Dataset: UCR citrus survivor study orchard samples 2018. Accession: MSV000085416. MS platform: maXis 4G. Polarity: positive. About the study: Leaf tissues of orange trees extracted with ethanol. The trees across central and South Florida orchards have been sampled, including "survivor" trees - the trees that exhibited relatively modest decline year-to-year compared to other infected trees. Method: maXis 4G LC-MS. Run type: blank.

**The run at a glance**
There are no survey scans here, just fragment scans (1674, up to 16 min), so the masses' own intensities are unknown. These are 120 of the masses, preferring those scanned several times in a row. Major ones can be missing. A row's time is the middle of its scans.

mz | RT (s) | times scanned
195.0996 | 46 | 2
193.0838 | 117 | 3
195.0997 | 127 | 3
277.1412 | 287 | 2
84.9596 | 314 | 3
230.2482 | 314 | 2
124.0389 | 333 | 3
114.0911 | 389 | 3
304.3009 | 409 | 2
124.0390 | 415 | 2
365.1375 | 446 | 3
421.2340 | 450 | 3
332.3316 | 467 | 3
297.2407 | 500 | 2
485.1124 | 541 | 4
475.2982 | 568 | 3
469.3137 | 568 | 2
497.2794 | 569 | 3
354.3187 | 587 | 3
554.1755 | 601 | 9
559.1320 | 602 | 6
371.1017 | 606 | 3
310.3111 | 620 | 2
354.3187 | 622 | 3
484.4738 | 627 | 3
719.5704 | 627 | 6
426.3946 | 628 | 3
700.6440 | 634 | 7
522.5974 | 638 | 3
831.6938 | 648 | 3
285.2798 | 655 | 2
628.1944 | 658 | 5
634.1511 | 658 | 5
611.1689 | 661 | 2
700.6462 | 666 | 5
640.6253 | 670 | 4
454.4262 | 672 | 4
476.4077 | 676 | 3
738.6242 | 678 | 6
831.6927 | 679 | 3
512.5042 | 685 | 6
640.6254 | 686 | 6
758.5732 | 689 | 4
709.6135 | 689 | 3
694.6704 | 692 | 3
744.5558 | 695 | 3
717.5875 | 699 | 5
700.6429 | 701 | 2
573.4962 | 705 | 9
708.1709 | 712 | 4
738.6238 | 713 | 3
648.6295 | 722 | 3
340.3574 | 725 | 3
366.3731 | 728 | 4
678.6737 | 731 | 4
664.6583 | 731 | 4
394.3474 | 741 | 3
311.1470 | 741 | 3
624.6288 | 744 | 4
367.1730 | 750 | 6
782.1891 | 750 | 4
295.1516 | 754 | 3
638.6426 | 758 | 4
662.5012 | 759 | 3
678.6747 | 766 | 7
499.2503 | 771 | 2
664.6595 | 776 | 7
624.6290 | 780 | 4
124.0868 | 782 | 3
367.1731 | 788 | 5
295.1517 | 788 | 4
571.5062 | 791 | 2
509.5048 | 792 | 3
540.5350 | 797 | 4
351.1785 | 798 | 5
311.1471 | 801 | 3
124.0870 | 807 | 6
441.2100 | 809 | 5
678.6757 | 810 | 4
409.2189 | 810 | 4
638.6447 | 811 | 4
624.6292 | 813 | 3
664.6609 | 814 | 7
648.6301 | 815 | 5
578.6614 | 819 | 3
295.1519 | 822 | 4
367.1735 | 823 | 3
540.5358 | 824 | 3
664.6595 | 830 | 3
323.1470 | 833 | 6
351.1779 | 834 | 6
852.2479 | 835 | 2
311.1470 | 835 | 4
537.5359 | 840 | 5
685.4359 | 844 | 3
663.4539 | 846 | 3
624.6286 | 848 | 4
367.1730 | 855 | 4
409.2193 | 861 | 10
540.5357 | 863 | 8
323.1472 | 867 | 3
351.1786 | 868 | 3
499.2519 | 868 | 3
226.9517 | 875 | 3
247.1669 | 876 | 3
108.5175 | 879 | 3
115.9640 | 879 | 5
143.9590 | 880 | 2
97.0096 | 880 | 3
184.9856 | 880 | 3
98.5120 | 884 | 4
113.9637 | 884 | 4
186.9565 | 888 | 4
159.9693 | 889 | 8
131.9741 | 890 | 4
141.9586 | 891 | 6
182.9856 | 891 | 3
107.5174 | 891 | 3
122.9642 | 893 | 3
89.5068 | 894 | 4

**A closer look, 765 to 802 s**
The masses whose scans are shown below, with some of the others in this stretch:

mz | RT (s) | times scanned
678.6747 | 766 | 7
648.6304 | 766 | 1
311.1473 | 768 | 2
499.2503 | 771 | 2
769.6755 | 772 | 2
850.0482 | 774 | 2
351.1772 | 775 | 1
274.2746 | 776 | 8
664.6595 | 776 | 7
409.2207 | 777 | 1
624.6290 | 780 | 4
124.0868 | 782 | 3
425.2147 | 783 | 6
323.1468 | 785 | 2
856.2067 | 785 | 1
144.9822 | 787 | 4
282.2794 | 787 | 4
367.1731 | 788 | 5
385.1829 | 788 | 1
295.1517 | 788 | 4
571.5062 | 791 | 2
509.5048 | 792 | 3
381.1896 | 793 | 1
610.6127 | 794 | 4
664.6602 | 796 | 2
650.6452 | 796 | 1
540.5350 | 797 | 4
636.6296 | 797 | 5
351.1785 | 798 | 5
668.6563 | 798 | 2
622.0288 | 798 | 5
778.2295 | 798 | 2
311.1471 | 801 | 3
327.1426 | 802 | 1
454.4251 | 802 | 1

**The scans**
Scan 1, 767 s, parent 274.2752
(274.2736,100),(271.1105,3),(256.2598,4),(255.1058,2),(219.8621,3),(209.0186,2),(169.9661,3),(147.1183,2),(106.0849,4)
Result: Tentative composition C16H36NO2+. A better scan would help confirm this.

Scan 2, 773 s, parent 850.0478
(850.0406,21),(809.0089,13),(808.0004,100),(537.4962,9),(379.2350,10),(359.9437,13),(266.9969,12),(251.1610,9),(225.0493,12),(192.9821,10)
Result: Neutral losses: C3H6 to 808.0004.

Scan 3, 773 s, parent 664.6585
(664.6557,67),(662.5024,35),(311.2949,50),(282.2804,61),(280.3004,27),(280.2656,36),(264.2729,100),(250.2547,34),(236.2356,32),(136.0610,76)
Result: Tentative composition C43H86NO3+.

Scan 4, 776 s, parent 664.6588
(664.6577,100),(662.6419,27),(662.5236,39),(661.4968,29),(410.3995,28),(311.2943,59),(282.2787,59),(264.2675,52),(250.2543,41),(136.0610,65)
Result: Lipid: Cer 43:1;O2 (C43H85NO3, [M+H]+). Only the total of carbons and double bonds is known.
Assigned peaks: 264.2675 C18H34N+ | 282.2787 C18H36NO+ | 311.2943 C20H39O2+ | 410.3995 C26H52NO2+ | 664.6577 precursor

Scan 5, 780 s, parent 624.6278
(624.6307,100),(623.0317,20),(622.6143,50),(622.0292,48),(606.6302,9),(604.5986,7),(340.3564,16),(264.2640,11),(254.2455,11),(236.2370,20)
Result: Tentative composition C40H82NO3+.

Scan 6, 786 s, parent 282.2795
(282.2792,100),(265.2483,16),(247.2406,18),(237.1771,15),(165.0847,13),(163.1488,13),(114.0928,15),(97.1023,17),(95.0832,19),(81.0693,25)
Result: C18H36NO+; most likely C18H35NO as [M+H]+. No structure assigned.

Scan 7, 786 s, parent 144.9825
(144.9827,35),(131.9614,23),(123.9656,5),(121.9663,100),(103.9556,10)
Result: Probably not a sample metabolite as such: iron adduct ion, FeC3H7NO2+. A better scan would help confirm this. Estimated probability 0.91.

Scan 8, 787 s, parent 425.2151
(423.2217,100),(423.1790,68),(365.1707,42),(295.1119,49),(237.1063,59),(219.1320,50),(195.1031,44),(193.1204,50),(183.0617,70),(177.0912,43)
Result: Unknown.

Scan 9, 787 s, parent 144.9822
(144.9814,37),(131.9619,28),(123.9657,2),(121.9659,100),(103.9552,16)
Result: Probably not a sample metabolite as such: iron adduct ion, FeC3H7NO2+. A better scan would help confirm this. Estimated probability 0.93.

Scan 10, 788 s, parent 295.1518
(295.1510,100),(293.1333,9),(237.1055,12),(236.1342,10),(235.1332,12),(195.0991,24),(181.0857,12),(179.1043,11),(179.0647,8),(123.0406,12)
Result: Tentative composition C14H24NaO5+.

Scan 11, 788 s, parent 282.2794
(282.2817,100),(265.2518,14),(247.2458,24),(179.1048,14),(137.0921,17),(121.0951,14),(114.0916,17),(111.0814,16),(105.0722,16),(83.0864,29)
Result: Neutral losses: NH3 to 265.2518. Small ions: 114.0916 C6H12NO+.

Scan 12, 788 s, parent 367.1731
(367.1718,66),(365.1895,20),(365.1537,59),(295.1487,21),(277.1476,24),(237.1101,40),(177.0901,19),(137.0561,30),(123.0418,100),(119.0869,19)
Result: Tentative composition C17H28NaO7+. The call may need more than this one scan.

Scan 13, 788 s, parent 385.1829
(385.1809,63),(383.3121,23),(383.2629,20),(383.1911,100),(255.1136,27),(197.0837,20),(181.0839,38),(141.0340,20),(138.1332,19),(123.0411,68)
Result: Unknown.

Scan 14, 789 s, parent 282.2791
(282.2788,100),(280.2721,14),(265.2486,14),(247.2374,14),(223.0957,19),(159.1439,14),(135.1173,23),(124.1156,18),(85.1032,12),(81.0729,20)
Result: Ion formula C18H36NO+; adduct and structure open.

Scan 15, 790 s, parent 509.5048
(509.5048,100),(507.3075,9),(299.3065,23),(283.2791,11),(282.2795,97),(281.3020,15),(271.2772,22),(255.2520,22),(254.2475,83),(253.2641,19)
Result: C32H65N2O2+; most likely C32H64N2O2 as [M+H]+. No structure assigned. A better scan would help confirm this. Estimated probability 0.87.
Assigned peaks: 253.2641 C16H33N2+ | 254.2475 C16H32NO+ | 282.2795 C18H36NO+ | 299.3065 C18H39N2O+ | 509.5048 precursor

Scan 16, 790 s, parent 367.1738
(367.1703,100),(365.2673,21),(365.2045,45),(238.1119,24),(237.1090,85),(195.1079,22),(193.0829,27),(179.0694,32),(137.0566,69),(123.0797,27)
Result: No confident match or formula.

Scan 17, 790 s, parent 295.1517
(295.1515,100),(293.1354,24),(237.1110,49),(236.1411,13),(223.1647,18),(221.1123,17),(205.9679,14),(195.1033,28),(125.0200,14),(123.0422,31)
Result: Tentative composition C14H24NaO5+. A better scan would help confirm this.

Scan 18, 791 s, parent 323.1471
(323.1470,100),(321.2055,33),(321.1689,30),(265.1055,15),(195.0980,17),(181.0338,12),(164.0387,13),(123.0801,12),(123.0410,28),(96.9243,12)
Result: No confident match or formula.

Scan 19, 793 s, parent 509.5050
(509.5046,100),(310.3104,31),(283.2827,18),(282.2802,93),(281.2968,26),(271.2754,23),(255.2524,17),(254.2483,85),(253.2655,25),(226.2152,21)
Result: C32H65N2O2+; most likely C32H64N2O2 as [M+H]+. No structure assigned. Estimated probability 0.94. Likely class: Fatty Acyls.
Assigned peaks: 226.2152 C14H28NO+ | 254.2483 C16H32NO+ | 271.2754 C16H35N2O+ | 282.2802 C18H36NO+ | 310.3104 C20H40NO+ | 509.5046 precursor
Ranked candidates for C32H64N2O2 [M+H]+: N-[2-(tetradecanoylamino)ethyl]hexadecanamide, CCCCCCCCCCCCCCCC(=O)NCCNC(=O)CCCCCCCCCCCCC, p=0.50 | not listed, p=0.50

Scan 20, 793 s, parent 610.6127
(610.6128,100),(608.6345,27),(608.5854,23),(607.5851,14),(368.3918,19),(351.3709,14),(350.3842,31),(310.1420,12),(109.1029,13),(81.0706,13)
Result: Small ions: 81.0706 C6H9+.

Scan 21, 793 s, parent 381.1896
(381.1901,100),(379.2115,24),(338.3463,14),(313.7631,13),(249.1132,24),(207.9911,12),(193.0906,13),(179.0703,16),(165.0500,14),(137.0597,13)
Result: Tentative composition C20H29O7+. A better scan would help confirm this.

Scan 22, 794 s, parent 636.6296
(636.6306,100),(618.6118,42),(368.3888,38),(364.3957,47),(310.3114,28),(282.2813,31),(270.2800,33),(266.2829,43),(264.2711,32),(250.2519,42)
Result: Tentative composition C41H82NO3+.

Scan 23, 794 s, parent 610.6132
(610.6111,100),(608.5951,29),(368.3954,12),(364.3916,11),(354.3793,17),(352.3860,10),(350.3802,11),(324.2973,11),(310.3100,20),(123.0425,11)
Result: Tentative composition C39H80NO3+.

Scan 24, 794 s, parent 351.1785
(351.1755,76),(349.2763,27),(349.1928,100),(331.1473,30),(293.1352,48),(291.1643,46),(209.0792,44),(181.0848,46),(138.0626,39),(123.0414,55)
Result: Tentative composition C17H28NaO6+. A better scan would help confirm this.

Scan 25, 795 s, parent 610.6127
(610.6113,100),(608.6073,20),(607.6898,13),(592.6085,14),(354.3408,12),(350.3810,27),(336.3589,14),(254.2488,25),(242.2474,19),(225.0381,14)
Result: Tentative composition C39H80NO3+.

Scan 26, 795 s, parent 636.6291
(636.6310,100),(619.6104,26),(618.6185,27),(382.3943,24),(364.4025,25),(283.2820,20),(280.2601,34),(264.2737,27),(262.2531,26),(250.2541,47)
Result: Tentative composition C41H82NO3+.

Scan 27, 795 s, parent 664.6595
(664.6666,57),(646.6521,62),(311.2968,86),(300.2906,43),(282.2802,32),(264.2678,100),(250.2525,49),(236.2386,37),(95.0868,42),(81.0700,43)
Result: ceramide; Cer 43:1;O2; C43H85NO3; [M+H]+.
Assigned peaks: 81.0700 C6H9+ | 250.2525 C17H32N+ | 264.2678 C18H34N+ | 282.2802 C18H36NO+ | 300.2906 C18H38NO2+ | 646.6521 C43H84NO2+ (loss of H2O) | 664.6666 precursor

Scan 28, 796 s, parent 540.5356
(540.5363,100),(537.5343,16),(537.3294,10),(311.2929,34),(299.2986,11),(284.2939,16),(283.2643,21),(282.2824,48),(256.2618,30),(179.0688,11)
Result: Tentative composition C34H70NO3+.

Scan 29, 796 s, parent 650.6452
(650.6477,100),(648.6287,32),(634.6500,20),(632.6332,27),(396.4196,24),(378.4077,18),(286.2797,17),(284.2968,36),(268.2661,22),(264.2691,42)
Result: Probably Cer 42:1;O2, C42H83NO3, as [M+H]+.

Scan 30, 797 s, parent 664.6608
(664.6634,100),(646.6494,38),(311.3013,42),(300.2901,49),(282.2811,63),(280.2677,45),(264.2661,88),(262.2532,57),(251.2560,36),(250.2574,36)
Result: Tentative composition C43H86NO3+.

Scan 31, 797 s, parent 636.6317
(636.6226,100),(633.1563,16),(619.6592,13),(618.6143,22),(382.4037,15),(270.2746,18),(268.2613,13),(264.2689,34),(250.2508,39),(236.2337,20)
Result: Unknown.

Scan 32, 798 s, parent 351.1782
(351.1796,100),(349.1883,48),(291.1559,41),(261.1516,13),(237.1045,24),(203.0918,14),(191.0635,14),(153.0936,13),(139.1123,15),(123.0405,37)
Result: Tentative composition C17H28NaO6+. A better scan would help confirm this.

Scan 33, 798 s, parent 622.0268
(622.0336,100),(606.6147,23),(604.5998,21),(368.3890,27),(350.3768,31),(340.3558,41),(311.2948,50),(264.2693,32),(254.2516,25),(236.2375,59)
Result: Unassigned.

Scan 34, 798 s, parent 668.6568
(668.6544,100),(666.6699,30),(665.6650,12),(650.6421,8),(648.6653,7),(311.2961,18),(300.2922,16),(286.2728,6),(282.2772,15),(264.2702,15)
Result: Tentative composition C42H86NO4+.

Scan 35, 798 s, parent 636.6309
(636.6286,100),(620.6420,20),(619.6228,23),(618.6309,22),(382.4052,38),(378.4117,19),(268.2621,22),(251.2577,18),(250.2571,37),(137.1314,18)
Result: Tentatively the lipid Cer 41:1;O2 (C41H81NO3, [M+H]+).

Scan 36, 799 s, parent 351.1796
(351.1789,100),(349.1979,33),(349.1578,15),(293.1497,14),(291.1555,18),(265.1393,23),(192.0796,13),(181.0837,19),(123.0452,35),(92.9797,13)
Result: Tentative composition C17H28NaO6+. A better scan would help confirm this.

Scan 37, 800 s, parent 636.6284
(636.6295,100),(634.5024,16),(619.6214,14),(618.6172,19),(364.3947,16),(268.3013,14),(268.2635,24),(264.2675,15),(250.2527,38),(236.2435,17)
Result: Lipid: Cer 41:1;O2 (C41H81NO3, [M+H]+).
Assigned peaks: 250.2527 C17H32N+ | 264.2675 C18H34N+ | 268.2635 C17H34NO+ | 364.3947 C25H50N+ | 618.6172 C41H80NO2+ (loss of H2O) | 636.6295 precursor

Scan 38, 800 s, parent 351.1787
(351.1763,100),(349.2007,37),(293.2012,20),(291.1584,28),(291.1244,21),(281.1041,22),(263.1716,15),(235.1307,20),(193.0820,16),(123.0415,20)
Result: Tentative composition C17H28NaO6+. A better scan would help confirm this.

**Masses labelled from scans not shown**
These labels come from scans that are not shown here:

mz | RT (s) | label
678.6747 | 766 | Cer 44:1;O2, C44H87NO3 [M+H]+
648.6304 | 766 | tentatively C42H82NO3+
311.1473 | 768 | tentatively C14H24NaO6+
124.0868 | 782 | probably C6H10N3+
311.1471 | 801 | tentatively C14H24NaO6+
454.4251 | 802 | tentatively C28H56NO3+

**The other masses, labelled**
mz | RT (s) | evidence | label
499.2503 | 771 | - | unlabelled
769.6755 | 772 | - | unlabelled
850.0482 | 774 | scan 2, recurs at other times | unlabelled (perhaps background, or a peak's tail)
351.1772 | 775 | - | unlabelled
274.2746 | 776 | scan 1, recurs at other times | tentatively C16H36NO2+ (perhaps background, or a peak's tail)
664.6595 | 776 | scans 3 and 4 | Cer 43:1;O2, C43H85NO3 [M+H]+
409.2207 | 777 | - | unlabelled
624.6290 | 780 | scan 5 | tentatively C40H82NO3+
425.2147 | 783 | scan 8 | unlabelled
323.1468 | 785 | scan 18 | unlabelled
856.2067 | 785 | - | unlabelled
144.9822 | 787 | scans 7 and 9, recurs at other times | probably an iron adduct ion (perhaps background, or a peak's tail)
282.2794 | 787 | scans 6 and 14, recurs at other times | probably C18H35NO [M+H]+ (perhaps background, or a peak's tail)
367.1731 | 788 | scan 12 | tentatively C17H28NaO7+
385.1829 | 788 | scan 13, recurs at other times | unlabelled (perhaps background, or a peak's tail)
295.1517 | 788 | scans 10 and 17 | tentatively C14H24NaO5+
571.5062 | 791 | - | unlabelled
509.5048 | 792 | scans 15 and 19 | probably C32H64N2O2 [M+H]+
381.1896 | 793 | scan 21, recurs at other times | tentatively C20H29O7+ (perhaps background, or a peak's tail)
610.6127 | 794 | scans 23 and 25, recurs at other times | tentatively C39H80NO3+ (perhaps background, or a peak's tail)
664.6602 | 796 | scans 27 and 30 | Cer 43:1;O2, C43H85NO3 [M+H]+
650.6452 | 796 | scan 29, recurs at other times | likely Cer 42:1;O2, C42H83NO3 [M+H]+ (perhaps background, or a peak's tail)
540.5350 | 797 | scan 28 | tentatively C34H70NO3+
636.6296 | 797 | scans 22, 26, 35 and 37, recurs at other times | Cer 41:1;O2, C41H81NO3 [M+H]+ (perhaps background, or a peak's tail)
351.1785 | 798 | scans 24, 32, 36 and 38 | tentatively C17H28NaO6+
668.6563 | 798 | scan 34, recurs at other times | tentatively C42H86NO4+ (perhaps background, or a peak's tail)
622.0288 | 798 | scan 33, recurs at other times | unlabelled (perhaps background, or a peak's tail)
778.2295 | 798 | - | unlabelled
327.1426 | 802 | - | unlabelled